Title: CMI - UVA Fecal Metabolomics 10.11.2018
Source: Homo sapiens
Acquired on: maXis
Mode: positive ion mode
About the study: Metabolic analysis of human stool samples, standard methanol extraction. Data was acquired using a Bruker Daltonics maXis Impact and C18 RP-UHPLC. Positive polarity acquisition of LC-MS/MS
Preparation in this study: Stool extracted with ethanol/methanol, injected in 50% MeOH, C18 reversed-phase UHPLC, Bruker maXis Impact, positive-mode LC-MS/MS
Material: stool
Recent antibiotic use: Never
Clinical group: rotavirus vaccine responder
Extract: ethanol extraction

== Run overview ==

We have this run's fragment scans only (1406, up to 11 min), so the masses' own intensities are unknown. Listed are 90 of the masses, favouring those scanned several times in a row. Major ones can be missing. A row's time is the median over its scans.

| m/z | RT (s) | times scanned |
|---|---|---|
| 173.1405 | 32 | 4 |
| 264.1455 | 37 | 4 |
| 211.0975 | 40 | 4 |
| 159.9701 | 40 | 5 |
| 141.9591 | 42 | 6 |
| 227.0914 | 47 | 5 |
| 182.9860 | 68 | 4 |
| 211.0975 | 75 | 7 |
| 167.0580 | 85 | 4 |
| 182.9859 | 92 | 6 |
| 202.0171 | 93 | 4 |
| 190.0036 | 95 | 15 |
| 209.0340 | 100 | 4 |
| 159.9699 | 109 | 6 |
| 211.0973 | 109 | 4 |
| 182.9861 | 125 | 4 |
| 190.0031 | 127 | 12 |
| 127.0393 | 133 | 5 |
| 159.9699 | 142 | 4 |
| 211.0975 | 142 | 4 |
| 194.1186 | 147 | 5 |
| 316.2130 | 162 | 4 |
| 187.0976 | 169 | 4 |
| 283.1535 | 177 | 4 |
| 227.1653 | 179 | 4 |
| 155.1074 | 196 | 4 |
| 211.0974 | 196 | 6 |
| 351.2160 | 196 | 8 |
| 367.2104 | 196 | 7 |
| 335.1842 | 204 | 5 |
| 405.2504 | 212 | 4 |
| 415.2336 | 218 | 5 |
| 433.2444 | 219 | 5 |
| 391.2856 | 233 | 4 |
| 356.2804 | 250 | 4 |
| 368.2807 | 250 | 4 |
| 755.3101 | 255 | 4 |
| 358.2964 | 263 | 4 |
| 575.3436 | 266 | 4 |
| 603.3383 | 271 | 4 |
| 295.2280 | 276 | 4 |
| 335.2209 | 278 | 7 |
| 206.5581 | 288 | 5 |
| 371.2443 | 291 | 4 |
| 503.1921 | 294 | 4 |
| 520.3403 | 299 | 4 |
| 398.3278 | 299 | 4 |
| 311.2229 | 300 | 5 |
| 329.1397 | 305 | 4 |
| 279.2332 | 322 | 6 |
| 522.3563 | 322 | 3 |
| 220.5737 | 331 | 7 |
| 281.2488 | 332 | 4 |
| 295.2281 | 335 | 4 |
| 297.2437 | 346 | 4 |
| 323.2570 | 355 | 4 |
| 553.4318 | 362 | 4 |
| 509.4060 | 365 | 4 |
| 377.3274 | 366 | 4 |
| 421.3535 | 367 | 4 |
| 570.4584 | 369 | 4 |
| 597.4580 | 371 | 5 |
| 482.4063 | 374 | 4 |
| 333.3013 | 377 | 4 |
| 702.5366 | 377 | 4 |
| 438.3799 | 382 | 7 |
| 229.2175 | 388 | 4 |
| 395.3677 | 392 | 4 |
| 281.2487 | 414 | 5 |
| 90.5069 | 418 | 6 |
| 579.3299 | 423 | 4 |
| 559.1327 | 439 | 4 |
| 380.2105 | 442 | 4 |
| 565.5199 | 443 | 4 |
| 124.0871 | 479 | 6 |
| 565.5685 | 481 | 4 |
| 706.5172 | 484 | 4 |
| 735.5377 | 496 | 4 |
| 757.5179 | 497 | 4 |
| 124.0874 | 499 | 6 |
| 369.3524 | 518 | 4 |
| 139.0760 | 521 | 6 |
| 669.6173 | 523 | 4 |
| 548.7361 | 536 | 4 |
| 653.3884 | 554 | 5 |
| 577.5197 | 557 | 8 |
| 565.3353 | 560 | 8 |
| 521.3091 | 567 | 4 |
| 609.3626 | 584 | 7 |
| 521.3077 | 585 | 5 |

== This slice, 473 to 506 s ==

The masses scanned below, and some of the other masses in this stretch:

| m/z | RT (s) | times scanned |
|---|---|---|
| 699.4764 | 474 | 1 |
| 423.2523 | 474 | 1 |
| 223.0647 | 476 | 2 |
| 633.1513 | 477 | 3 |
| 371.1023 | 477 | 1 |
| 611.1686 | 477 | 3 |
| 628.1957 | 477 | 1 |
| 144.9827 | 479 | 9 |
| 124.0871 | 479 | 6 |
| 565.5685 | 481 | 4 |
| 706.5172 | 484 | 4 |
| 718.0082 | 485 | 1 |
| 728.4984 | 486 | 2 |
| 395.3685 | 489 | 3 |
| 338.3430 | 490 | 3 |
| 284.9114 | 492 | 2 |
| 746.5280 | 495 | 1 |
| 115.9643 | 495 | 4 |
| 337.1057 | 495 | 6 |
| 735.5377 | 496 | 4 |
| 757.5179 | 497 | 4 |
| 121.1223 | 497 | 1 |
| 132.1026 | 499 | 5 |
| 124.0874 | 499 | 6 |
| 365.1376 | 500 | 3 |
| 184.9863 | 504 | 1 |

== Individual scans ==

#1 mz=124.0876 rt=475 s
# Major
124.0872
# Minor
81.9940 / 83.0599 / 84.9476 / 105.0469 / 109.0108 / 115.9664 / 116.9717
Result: Composition C6H10N3+; not identified further. This scan alone may not settle the call.

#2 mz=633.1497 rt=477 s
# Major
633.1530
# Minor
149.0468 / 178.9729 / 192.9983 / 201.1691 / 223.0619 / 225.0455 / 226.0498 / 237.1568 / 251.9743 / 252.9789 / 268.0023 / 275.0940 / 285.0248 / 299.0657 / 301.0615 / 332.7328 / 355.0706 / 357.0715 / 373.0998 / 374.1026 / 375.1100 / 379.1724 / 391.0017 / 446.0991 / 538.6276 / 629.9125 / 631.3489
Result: Best ion formula, uncertain: C33H31Cl2N4O3S+. This scan alone may not settle the call. Confidence 0.71.
Peaks:
633.1530 C33H31Cl2N4O3S+ (precursor)
446.0991 C26H21ClNO2S+
391.0017 C22H11Cl2NS+•
375.1100 C26H17NS+•
374.1026 C26H16NS+
355.0706 C18H21Cl2OS+
251.9743 C10H4Cl2N3O+
237.1568 C14H23NS+•
223.0619 C12H7N4O+
178.9729 C9H4ClS+
149.0468 C6H5N4O+

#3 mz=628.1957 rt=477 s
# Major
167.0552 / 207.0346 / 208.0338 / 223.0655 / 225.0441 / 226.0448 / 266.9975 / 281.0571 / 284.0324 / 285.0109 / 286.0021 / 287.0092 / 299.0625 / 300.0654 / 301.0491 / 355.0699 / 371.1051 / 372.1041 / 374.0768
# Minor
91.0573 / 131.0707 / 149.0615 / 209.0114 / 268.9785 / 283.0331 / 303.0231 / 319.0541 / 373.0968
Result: Likely siloxane background ion. This scan alone may not settle the call. Confidence 0.93.

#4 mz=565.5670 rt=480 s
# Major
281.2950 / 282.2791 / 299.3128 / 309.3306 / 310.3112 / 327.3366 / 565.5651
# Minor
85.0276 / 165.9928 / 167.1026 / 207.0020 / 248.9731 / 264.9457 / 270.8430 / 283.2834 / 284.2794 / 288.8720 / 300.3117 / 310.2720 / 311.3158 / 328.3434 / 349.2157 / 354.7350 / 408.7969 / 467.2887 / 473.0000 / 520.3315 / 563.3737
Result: Tentative formulas, best first: C36H73N2O2+, score 0.17.

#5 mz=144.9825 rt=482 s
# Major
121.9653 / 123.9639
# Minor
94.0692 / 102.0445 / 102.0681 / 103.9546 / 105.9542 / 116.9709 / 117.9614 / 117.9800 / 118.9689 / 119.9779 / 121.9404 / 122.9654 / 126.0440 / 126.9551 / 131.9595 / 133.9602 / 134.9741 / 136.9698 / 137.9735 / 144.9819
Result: Likely inorganic or metal-containing ion. Confidence 0.80.

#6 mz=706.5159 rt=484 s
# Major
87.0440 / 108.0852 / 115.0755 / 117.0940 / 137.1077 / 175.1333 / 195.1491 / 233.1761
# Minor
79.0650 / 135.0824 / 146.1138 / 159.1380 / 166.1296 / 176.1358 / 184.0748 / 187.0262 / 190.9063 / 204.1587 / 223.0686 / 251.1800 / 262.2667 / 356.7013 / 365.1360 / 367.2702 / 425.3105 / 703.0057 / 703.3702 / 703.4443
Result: Low-mass fragments fit 137.1077 C8H13N2+, 87.0440 C4H7O2+.

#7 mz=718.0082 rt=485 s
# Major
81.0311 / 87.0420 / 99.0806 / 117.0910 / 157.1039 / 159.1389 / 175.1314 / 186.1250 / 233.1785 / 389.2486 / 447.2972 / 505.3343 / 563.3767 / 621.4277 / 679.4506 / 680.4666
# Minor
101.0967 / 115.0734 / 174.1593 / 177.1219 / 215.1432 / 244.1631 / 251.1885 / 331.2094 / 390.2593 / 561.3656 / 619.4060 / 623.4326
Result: Low-mass fragments fit 159.1389 C9H19O2+, 101.0967 C6H13O+.

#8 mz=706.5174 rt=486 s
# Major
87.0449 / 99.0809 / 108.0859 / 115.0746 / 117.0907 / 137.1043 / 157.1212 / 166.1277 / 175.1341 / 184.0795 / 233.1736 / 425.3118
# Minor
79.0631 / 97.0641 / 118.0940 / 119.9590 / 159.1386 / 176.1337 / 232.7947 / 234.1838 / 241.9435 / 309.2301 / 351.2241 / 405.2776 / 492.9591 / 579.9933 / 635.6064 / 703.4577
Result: Low-mass fragments fit 87.0449 C4H7O2+.

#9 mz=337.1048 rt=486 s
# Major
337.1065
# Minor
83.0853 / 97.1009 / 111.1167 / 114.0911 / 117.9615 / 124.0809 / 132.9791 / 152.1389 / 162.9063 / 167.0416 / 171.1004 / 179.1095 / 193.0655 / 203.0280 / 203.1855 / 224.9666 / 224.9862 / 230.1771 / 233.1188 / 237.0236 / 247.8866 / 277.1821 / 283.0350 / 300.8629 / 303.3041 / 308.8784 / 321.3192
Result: Best ion formula, uncertain: C18H18NaO5+. This scan alone may not settle the call.

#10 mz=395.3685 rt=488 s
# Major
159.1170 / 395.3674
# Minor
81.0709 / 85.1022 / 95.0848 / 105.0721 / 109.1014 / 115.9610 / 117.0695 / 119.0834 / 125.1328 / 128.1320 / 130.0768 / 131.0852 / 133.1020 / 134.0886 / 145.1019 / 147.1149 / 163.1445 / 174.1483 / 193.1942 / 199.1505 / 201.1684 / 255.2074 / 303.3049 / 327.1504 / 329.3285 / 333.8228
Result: Best ion formula, uncertain: C29H47+.

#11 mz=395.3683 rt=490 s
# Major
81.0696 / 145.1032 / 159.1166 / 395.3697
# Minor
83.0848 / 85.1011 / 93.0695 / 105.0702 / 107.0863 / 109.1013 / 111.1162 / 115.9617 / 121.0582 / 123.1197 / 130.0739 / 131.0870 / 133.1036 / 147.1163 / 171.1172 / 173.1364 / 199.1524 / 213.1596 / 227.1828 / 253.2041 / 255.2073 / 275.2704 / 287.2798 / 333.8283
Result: Composition C29H47+; not identified further. This scan alone may not settle the call.

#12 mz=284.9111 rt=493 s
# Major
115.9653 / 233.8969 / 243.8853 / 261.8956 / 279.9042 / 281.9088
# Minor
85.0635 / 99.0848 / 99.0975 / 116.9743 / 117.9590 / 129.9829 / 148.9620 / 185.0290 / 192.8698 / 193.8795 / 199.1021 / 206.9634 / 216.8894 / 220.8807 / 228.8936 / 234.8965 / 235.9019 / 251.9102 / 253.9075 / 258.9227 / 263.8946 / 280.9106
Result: Likely inorganic or metal-containing ion. Confidence 0.65.

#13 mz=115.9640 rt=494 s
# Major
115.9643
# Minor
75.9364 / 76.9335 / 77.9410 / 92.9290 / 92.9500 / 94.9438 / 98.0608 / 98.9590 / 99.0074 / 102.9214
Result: Likely inorganic or metal-containing ion. Confidence 0.80.

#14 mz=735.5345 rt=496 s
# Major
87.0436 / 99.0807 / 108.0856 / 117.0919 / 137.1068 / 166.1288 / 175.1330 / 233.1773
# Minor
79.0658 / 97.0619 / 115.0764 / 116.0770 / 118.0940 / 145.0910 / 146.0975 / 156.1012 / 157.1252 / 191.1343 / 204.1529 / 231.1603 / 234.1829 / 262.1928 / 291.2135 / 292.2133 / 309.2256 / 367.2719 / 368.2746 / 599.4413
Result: Low-mass fragments fit 146.0975 C10H12N+, 117.0919 C6H13O2+, 115.0764 C6H11O2+, 87.0436 C4H7O2+.

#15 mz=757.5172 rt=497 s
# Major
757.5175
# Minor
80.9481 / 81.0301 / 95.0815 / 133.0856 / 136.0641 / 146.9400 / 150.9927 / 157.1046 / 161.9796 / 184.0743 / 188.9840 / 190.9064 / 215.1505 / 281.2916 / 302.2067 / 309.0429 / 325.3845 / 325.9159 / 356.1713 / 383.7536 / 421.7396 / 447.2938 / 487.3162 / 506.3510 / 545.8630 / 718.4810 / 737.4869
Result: Best ion formula, uncertain: C40H74N2O9P+.

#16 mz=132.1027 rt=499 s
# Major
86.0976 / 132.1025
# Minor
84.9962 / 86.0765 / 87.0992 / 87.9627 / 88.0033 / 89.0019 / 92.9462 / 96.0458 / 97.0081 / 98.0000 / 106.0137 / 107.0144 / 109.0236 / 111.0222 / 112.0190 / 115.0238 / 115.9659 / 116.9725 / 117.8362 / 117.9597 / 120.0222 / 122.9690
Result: Tentatively Leucine, CC(C)CC(N)C(=O)O or a related isomer (C6H13NO2, [M+H]+). This scan alone may not settle the call. Confidence 0.55.
Peaks:
132.1025 C6H14NO2+ (precursor)
86.0976 C5H12N+ (loss of CH2O2)

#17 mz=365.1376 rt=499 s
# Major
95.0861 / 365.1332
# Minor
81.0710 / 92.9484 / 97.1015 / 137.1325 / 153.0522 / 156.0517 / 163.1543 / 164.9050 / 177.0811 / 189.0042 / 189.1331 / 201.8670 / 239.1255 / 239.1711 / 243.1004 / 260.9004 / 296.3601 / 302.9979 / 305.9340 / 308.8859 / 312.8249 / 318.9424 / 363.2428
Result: Low-mass fragments fit 137.1325 C10H17+, 97.1015 C7H13+, 95.0861 C7H11+, 81.0710 C6H9+.

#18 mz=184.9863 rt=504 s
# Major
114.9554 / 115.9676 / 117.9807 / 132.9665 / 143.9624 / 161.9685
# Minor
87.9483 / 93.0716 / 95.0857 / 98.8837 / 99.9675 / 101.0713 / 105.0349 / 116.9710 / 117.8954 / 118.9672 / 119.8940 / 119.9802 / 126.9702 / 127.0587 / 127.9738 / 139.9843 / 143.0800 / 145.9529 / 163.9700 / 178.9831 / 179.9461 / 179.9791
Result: Likely inorganic or metal-containing ion. Confidence 0.80.

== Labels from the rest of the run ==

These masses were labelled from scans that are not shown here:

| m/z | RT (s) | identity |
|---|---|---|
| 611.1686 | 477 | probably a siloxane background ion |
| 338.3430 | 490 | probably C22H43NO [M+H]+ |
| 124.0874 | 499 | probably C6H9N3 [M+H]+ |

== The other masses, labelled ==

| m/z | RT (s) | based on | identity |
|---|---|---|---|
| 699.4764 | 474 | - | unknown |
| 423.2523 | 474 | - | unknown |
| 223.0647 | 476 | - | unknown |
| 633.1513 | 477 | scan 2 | tentatively C33H31Cl2N4O3S+ |
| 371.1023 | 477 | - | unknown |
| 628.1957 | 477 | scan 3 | probably a siloxane background ion |
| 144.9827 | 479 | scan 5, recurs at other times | probably an inorganic or metal-containing ion (perhaps background, or a peak's tail) |
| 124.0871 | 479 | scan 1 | probably C6H10N3+ |
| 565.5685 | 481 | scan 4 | unknown |
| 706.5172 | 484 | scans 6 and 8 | unknown |
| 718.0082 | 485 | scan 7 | unknown |
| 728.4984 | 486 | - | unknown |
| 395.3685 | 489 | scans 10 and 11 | tentatively C29H47+ |
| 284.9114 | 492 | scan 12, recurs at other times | probably an inorganic or metal-containing ion (perhaps background, or a peak's tail) |
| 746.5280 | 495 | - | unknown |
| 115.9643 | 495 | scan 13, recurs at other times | probably an inorganic or metal-containing ion (perhaps background, or a peak's tail) |
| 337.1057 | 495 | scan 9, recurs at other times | tentatively C18H18NaO5+ (perhaps background, or a peak's tail) |
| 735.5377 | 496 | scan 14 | unknown |
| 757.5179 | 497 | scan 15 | tentatively C40H74N2O9P+ |
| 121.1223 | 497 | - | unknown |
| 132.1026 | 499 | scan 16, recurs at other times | tentatively Leucine or an isomer, C6H13NO2 [M+H]+ (perhaps background, or a peak's tail) |
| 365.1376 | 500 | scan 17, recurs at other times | unknown (perhaps background, or a peak's tail) |
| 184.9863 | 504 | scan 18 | probably an inorganic or metal-containing ion |